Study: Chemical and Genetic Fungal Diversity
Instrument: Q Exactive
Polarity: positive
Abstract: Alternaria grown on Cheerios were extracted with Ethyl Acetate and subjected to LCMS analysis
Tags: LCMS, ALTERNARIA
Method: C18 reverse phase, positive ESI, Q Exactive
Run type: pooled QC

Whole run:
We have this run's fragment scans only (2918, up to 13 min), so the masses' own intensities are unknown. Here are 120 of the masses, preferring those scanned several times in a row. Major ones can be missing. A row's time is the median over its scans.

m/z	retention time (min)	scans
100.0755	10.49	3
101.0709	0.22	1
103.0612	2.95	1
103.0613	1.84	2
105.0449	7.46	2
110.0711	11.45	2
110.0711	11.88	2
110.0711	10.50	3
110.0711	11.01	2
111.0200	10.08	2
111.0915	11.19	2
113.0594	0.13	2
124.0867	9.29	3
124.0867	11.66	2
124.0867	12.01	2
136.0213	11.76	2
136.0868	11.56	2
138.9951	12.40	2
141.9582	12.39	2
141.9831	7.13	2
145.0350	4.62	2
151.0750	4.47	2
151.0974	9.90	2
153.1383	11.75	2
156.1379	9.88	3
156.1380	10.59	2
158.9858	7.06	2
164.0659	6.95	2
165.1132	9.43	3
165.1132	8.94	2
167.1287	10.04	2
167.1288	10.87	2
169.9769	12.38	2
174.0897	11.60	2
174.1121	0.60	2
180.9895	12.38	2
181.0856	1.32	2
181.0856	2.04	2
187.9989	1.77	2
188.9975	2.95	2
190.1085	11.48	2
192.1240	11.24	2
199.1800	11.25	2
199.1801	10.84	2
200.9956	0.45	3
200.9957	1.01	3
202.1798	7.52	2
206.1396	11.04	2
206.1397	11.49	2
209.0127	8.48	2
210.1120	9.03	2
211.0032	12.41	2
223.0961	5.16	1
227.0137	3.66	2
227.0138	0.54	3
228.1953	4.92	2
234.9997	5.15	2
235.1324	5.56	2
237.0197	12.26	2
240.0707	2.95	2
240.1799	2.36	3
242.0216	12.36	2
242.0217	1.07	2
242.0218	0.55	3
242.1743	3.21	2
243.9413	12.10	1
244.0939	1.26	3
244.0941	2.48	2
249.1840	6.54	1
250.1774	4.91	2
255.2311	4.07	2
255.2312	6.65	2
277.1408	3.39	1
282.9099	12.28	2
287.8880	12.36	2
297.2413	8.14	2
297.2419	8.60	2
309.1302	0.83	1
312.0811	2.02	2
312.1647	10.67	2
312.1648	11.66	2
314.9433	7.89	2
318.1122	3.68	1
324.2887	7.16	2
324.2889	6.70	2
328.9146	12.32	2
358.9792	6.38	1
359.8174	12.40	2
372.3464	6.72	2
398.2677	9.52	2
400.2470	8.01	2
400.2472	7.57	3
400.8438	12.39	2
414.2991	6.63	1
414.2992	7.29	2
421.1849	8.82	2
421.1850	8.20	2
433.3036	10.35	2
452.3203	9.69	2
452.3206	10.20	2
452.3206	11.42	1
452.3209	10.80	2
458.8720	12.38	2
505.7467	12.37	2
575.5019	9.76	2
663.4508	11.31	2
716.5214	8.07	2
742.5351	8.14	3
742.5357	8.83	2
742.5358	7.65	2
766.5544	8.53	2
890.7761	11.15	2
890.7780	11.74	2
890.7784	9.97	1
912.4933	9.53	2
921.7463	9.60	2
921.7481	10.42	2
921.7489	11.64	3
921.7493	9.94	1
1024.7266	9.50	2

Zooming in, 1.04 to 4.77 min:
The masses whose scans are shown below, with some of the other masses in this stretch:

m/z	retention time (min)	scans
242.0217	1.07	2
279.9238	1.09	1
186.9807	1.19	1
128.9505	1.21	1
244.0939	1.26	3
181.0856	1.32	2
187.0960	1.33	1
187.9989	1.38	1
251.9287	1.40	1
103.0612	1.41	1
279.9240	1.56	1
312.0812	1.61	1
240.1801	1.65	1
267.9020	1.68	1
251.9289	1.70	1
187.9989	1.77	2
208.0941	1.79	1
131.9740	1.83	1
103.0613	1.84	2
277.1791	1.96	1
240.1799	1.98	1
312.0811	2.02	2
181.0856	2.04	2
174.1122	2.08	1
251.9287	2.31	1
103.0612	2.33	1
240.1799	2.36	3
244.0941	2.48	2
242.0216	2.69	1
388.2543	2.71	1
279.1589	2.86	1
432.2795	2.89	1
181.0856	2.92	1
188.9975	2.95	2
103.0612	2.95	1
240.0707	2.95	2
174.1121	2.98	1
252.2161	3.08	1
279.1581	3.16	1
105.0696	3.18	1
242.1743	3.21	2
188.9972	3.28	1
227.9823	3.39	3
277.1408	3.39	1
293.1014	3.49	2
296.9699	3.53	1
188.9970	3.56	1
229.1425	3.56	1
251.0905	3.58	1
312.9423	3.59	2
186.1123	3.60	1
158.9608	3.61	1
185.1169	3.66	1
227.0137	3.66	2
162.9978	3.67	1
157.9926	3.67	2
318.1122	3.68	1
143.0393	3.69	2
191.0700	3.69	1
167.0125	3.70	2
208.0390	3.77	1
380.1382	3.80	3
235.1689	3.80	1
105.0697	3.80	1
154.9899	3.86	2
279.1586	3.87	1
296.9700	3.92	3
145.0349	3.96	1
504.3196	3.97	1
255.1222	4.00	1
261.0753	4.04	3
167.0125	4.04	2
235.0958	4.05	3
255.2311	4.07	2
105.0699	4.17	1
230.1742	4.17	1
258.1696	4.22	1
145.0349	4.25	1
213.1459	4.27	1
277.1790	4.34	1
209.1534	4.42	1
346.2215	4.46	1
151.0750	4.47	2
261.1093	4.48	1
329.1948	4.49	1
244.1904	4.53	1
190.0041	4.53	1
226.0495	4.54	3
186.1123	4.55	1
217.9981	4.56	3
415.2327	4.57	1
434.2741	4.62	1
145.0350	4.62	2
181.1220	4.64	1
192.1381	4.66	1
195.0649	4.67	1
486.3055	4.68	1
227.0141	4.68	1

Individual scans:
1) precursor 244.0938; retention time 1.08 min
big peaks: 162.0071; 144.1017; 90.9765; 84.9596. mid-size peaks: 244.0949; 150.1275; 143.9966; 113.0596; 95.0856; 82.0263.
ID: Ion formula C12H15NNaO3+; adduct and structure open. This ion alone may not settle the call. Estimated probability 0.97.
Annotated peaks: 244.0949 = C12H15NNaO3+ precursor | 113.0596 = C6H9O2+ | 95.0856 = C7H11+ | 82.0263 = C2H5NNaO+

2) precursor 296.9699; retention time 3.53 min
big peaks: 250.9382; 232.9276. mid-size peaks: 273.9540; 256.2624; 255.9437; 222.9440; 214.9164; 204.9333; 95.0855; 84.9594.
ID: Reads as inorganic or metal-containing ion. Estimated probability 0.80.

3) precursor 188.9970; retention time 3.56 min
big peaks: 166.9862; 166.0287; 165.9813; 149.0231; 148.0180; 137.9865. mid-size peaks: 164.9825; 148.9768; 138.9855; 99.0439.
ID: No confident formula. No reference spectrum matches.

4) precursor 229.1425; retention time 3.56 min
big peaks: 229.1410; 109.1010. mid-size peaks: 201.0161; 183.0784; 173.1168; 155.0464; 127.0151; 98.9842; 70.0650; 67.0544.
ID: Low-mass fragments fit 173.1168 C9H17O3+, 109.1010 C8H13+, 70.0650 C4H8N+, 67.0544 C5H7+. No confident formula. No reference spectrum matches.

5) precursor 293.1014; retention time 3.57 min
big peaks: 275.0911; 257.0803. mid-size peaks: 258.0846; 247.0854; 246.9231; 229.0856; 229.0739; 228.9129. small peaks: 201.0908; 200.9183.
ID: Likely Altenuene, COc1cc(O)c2c(c1)C1=CC(O)C(O)CC1(C)OC2=O (C15H16O6, [M+H]+). Estimated probability 0.79. Class: Benzopyrans.
Possible structures for C15H16O6 [M+H]+ (probability): 0.79 Altenuene, COc1cc(O)c2c(c1)C1=CC(O)C(O)CC1(C)OC2=O | 0.21 none of these
Annotated peaks: 275.0911 = C15H15O5+ loss of H2O | 257.0803 = C15H13O4+ loss of 2 H2O | 229.0856 = C14H13O3+ loss of CH2O2 + H2O | 201.0908 = C13H13O2+ loss of C2H4O4

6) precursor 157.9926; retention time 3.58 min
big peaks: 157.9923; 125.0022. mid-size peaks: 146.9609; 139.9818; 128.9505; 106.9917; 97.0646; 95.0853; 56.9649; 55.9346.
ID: Losses from the precursor: H2O to 139.9818. No confident formula. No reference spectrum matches.

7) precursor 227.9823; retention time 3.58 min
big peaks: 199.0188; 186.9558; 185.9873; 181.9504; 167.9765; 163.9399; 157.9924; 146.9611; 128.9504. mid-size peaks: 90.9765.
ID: Likely iron adduct ion: FeC6H8N2O4+. Estimated probability 0.76.

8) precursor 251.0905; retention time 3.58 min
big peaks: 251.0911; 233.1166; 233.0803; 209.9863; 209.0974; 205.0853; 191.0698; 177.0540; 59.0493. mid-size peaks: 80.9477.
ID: Ion C13H15O5+, likely [M+H]+ of C13H14O5; structure open. Estimated probability 0.82.
Annotated peaks: 251.0911 = C13H15O5+ precursor | 233.0803 = C13H13O4+ loss of H2O | 205.0853 = C12H13O3+ loss of CH2O2 | 191.0698 = C11H11O3+ loss of C2H4O2 | 177.0540 = C10H9O3+ loss of C3H6O2 | 59.0493 = C3H7O+

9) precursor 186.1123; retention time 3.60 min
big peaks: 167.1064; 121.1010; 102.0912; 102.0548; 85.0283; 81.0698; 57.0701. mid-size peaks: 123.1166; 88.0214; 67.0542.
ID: Ion C9H16NO3+, likely [M+H]+ of C9H15NO3; structure open. Estimated probability 0.82.
Possible structures for C9H15NO3 [M+H]+ (probability): 0.07 CC(=O)CC(=O)NC(=O)CC(C)C (in silico) | 0.06 2-methyl-N-(3-oxobutanoyl)butanamide, CCC(C)C(=O)NC(=O)CC(C)=O | 0.04 N-(3-oxobutanoyl)pentanamide, CCCCC(=O)NC(=O)CC(C)=O | 0.83 none of these
Annotated peaks: 102.0912 = C5H12NO+ loss of C4H4O2 | 102.0548 = C4H8NO2+ loss of C5H8O | 85.0283 = C4H5O2+ | 81.0698 = C6H9+ | 67.0542 = C5H7+ | 57.0701 = C4H9+

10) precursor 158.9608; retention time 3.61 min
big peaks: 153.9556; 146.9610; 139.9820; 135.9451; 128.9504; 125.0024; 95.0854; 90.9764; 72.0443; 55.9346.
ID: Likely iron adduct ion: FeC3H5NO3+. Estimated probability 0.96.

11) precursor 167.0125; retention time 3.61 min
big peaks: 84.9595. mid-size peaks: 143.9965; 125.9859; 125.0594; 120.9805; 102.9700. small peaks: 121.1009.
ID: Reads as inorganic or metal-containing ion. Estimated probability 0.80.

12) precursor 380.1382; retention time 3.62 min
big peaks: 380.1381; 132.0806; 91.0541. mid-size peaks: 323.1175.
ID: Likely Benzomalvin B, CN1C(=O)c2ccccc2-n2c(nc3ccccc3c2=O)C1=Cc1ccccc1 (C24H17N3O2, [M+H]+). Estimated probability 0.72. Class: Pyrimidodiazepines.
Possible structures for C24H17N3O2 [M+H]+ (probability): 0.72 Benzomalvin B, CN1C(=O)c2ccccc2-n2c(nc3ccccc3c2=O)C1=Cc1ccccc1 | 0.28 none of these
Annotated peaks: 380.1381 = C24H18N3O2+ precursor | 323.1175 = C22H15N2O+ loss of C2H3NO | 132.0806 = C9H10N+ | 91.0541 = C7H7+ benzyl/tropylium

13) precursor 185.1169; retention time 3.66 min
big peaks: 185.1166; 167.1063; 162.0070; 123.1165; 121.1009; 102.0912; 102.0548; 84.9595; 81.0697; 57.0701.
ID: Ion C10H17O3+, likely [M+H]+ of C10H16O3; structure open. Estimated probability 0.95.
Annotated peaks: 185.1166 = C10H17O3+ precursor | 167.1063 = C10H15O2+ loss of H2O | 123.1165 = C9H15+ loss of CH2O3 | 121.1009 = C9H13+ loss of CH2O2 + H2O | 81.0697 = C6H9+ | 57.0701 = C4H9+

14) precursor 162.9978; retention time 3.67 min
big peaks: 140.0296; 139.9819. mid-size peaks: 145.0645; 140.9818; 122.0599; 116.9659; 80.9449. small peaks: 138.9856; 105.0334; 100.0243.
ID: Reads as inorganic or metal-containing ion. A better scan would help confirm this. Estimated probability 0.78.

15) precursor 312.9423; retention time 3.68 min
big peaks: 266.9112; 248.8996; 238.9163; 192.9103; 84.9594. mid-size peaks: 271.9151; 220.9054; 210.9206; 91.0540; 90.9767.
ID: Reads as inorganic or metal-containing ion. Estimated probability 0.80.

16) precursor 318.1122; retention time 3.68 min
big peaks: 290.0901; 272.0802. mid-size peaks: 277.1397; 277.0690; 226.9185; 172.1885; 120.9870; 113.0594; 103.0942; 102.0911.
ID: Low-mass fragments fit 113.0594 C6H9O2+, 102.0911 C5H12NO+. No confident formula. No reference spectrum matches.

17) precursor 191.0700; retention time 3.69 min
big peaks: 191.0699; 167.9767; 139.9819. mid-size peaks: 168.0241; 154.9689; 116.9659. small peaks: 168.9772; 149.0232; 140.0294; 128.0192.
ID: Ion formula C11H11O3+; adduct and structure open. A better scan would help confirm this. Much of the strong signal is not assigned to this ion.

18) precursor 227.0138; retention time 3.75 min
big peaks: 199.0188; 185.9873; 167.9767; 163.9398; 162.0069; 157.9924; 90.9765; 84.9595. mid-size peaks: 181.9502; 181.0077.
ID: Losses from the precursor: CO to 199.0188, CH2O2 to 181.0077. No confident formula. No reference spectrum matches.

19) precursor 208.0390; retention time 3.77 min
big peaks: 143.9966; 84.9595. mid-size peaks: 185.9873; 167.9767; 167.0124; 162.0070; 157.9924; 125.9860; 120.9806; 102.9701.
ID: Likely calcium adduct ion: CaC7H10N3O2+. Estimated probability 0.63.

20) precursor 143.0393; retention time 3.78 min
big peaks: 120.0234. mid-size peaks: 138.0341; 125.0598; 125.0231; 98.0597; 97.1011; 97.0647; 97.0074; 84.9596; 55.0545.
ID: Low-mass fragments fit 98.0597 C5H8NO+, 97.0647 C6H9O+. No confident formula. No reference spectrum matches.

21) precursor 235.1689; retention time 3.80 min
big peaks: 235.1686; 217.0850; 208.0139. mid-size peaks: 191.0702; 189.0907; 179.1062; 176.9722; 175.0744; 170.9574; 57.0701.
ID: Ion formula C15H23O2+; adduct and structure open. A better scan would help confirm this.

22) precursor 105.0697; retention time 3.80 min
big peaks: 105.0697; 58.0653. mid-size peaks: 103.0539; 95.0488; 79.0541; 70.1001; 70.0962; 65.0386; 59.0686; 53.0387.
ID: Ion formula C8H9+; adduct and structure open.

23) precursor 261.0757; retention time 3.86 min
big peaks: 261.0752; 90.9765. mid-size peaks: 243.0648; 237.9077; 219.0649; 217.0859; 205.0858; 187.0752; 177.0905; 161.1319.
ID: Ion formula C14H13O5+; adduct and structure open.

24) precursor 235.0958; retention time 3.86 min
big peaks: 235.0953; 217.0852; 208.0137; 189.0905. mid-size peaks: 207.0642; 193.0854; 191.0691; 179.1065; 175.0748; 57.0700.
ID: Ion C13H15O4+, likely [M+H]+ of C13H14O4; structure open. Estimated probability 0.80.
Annotated peaks: 235.0953 = C13H15O4+ precursor | 217.0852 = C13H13O3+ loss of H2O | 207.0642 = C11H11O4+ loss of C2H4 | 193.0854 = C11H13O3+ loss of C2H2O | 191.0691 = C11H11O3+ loss of C2H4O | 189.0905 = C12H13O2+ loss of CH2O2 | 179.1065 = C11H15O2+ loss of C2O2 | 175.0748 = C11H11O2+ loss of C2H4O2 | 57.0700 = C4H9+

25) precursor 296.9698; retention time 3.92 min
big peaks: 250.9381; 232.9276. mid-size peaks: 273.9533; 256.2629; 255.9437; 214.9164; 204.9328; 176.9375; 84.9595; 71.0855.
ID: Reads as inorganic or metal-containing ion. Estimated probability 0.80.

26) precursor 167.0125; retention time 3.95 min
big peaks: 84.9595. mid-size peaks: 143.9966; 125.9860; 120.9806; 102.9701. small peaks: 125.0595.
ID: Reads as inorganic or metal-containing ion. Estimated probability 0.80.

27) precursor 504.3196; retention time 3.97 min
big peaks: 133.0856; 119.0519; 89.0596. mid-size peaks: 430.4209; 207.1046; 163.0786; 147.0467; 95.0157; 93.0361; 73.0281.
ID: Low-mass fragments fit 133.0856 C6H13O3+, 89.0596 C4H9O2+, 73.0281 C3H5O2+. No confident formula. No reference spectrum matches.

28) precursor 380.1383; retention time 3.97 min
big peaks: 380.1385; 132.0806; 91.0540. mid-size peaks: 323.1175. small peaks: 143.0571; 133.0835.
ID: Likely Benzomalvin B, CN1C(=O)c2ccccc2-n2c(nc3ccccc3c2=O)C1=Cc1ccccc1 (C24H17N3O2, [M+H]+). Estimated probability 0.73. Class: Pyrimidodiazepines.
Possible structures for C24H17N3O2 [M+H]+ (probability): 0.73 Benzomalvin B, CN1C(=O)c2ccccc2-n2c(nc3ccccc3c2=O)C1=Cc1ccccc1 | 0.27 none of these
Annotated peaks: 380.1385 = C24H18N3O2+ precursor | 323.1175 = C22H15N2O+ loss of C2H3NO | 132.0806 = C9H10N+ | 91.0540 = C7H7+ benzyl/tropylium

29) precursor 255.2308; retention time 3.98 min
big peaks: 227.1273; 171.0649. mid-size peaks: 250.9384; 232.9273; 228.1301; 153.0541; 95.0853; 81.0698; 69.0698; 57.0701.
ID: Ion formula C16H31O2+; adduct and structure open. Much of the strong signal is not assigned to this ion.

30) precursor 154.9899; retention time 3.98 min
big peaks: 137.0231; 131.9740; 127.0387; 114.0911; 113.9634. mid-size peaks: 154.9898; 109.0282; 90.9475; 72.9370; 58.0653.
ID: Likely iron adduct ion: FeC4H7N2O+. A better scan would help confirm this. Estimated probability 0.91.

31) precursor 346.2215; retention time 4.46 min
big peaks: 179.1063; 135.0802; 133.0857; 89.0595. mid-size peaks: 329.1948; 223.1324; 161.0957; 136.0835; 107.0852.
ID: Tentatively Cc1ccc(OCCOCCOCCOCCOCCO)cc1 or a related isomer (C17H28O6, [M+NH4]+). Estimated probability 0.51.
Possible structures for C17H28O6 [M+NH4]+ (probability): 0.33 Cc1ccc(OCCOCCOCCOCCOCCO)cc1 | 0.04 Cc1cccc(OCCOCCOCCOCCOCCO)c1 (in silico) | 0.03 Cc1ccccc1OCCOCCOCCOCCOCCO (in silico) | 0.60 none of these
Annotated peaks: 329.1948 = C17H29O6+ loss of NH3 | 179.1063 = C11H15O2+ | 161.0957 = C11H13O+ | 135.0802 = C9H11O+ | 133.0857 = C6H13O3+ | 107.0852 = C8H11+ | 89.0595 = C4H9O2+

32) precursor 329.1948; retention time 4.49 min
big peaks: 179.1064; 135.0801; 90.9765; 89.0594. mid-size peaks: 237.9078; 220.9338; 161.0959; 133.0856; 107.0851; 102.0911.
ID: Elutes with scan 31, and together they fit one molecule, C17H28O6, as [M+NH4]+ there and [M+H]+ here. So this ion is probably C17H29O6+.
Possible structures for C17H28O6 [M+H]+ (probability): 0.49 Cc1ccc(OCCOCCOCCOCCOCCO)cc1 | 0.51 none of these
Annotated peaks: 179.1064 = C11H15O2+ | 161.0959 = C11H13O+ | 135.0801 = C9H11O+ | 133.0856 = C6H13O3+ | 107.0851 = C8H11+ | 89.0594 = C4H9O2+

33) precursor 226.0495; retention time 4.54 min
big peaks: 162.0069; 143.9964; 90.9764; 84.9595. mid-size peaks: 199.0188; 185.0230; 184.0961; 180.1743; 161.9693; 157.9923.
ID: No confident formula. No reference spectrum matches.

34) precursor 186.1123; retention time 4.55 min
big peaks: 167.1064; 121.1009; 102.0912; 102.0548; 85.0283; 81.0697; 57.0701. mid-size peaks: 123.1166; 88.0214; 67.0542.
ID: Ion C9H16NO3+, likely [M+H]+ of C9H15NO3; structure open. Estimated probability 0.82.
Possible structures for C9H15NO3 [M+H]+ (probability): 0.07 CC(=O)CC(=O)NC(=O)CC(C)C (in silico) | 0.06 2-methyl-N-(3-oxobutanoyl)butanamide, CCC(C)C(=O)NC(=O)CC(C)=O | 0.04 N-(3-oxobutanoyl)pentanamide, CCCCC(=O)NC(=O)CC(C)=O | 0.83 none of these
Annotated peaks: 102.0912 = C5H12NO+ loss of C4H4O2 | 102.0548 = C4H8NO2+ loss of C5H8O | 85.0283 = C4H5O2+ | 81.0697 = C6H9+ | 67.0542 = C5H7+ | 57.0701 = C4H9+

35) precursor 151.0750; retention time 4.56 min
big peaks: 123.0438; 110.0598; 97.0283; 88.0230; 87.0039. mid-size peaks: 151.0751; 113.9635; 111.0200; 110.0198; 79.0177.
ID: Ion formula C9H11O2+; adduct and structure open. A better scan would help confirm this. Much of the strong signal is not assigned to this ion.

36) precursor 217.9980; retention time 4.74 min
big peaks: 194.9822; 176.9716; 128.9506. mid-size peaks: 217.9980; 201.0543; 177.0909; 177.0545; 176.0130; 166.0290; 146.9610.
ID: Reads as inorganic or metal-containing ion. Estimated probability 0.80.

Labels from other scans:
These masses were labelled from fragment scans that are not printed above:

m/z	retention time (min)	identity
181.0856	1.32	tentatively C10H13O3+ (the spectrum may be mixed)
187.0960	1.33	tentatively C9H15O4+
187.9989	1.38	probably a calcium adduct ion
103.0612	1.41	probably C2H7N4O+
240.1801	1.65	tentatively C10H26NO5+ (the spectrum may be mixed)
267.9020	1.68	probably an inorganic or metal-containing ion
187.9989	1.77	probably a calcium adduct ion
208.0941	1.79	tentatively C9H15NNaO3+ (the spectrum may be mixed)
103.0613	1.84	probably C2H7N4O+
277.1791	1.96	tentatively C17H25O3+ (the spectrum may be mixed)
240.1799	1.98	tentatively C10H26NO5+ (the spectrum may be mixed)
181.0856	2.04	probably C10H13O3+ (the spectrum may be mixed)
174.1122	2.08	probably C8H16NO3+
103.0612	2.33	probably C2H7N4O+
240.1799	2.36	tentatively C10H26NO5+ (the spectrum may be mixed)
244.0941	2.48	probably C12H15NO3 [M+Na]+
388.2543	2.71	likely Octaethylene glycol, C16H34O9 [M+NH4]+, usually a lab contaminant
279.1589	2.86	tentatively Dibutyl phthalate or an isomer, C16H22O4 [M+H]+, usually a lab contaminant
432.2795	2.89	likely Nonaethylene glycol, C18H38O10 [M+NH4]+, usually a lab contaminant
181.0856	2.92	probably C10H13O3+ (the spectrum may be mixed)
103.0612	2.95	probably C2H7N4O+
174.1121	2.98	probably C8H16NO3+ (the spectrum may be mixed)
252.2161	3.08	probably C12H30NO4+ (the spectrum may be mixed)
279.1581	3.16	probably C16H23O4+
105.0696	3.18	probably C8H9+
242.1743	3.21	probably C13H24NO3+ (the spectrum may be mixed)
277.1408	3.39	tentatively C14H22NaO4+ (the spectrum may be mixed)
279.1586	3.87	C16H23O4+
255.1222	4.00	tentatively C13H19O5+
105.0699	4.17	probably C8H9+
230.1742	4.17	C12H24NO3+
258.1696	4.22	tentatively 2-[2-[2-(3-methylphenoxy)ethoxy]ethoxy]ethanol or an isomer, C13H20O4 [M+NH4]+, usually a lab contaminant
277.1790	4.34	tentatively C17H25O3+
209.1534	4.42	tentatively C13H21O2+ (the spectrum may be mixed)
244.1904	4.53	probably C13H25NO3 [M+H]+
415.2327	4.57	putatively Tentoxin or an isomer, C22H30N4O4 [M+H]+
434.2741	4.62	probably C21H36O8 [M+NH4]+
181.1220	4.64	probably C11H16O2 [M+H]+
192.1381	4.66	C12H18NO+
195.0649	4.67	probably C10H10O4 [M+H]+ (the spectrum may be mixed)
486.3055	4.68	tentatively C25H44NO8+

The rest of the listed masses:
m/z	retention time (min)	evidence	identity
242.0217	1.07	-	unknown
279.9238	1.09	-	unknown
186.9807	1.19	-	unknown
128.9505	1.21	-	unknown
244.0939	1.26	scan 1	probably C12H15NNaO3+
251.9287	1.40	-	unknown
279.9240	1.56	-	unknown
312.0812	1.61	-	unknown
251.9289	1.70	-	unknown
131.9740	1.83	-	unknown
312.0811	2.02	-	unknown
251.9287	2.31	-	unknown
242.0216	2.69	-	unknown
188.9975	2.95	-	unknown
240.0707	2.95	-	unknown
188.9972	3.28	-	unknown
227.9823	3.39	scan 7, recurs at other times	probably an iron adduct ion (perhaps background, or a peak's tail)
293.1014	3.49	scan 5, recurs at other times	likely Altenuene, C15H16O6 [M+H]+ (perhaps background, or a peak's tail)
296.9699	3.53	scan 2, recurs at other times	probably an inorganic or metal-containing ion (perhaps background, or a peak's tail)
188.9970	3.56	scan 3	unknown
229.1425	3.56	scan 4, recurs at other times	unknown (perhaps background, or a peak's tail)
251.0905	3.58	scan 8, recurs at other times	probably C13H14O5 [M+H]+ (perhaps background, or a peak's tail)
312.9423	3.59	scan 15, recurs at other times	probably an inorganic or metal-containing ion (perhaps background, or a peak's tail)
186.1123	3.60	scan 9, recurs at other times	probably C9H15NO3 [M+H]+ (perhaps background, or a peak's tail)
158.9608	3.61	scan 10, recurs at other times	probably an iron adduct ion (perhaps background, or a peak's tail)
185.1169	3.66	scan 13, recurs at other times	probably C10H16O3 [M+H]+ (perhaps background, or a peak's tail)
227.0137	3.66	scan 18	unknown
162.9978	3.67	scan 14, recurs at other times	probably an inorganic or metal-containing ion (perhaps background, or a peak's tail)
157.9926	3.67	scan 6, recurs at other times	unknown (perhaps background, or a peak's tail)
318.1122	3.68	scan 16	unknown
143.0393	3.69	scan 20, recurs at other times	unknown (perhaps background, or a peak's tail)
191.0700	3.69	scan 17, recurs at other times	probably C11H11O3+ (the spectrum may be mixed) (perhaps background, or a peak's tail)
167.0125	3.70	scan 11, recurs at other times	probably an inorganic or metal-containing ion (perhaps background, or a peak's tail)
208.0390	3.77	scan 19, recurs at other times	probably a calcium adduct ion (perhaps background, or a peak's tail)
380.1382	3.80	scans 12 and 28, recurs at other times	likely Benzomalvin B, C24H17N3O2 [M+H]+ (perhaps background, or a peak's tail)
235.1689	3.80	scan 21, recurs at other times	probably C15H23O2+ (perhaps background, or a peak's tail)
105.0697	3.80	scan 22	probably C8H9+
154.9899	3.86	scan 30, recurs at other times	probably an iron adduct ion (perhaps background, or a peak's tail)
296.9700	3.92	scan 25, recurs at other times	probably an inorganic or metal-containing ion (perhaps background, or a peak's tail)
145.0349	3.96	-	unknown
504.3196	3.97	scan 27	unknown
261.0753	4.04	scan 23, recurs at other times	probably C14H13O5+ (perhaps background, or a peak's tail)
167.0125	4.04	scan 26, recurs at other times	probably an inorganic or metal-containing ion (perhaps background, or a peak's tail)
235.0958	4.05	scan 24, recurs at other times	probably C13H14O4 [M+H]+ (perhaps background, or a peak's tail)
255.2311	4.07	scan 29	probably C16H31O2+ (the spectrum may be mixed)
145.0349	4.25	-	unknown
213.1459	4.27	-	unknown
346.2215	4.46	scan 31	tentatively Cc1ccc(OCCOCCOCCOCCOCCO)cc1 or an isomer, C17H28O6 [M+NH4]+, usually a lab contaminant
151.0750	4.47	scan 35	probably C9H11O2+ (the spectrum may be mixed)
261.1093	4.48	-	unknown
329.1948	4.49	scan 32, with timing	probably [M+H]+ of the molecule that gives 346.2215 (tentatively Cc1ccc(OCCOCCOCCOCCOCCO)cc1 or an isomer), usually a lab contaminant
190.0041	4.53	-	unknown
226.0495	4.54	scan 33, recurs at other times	unknown (perhaps background, or a peak's tail)
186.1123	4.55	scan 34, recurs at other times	probably C9H15NO3 [M+H]+ (perhaps background, or a peak's tail)
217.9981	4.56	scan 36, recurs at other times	probably an inorganic or metal-containing ion (perhaps background, or a peak's tail)
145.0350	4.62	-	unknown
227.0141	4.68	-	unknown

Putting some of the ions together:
- At 4.46 min, 2 masses probably come from one molecule, tentatively Cc1ccc(OCCOCCOCCOCCOCCO)cc1 or an isomer (C17H28O6), usually a lab contaminant: 346.2215 [M+NH4]+ and 329.1948 [M+H]+.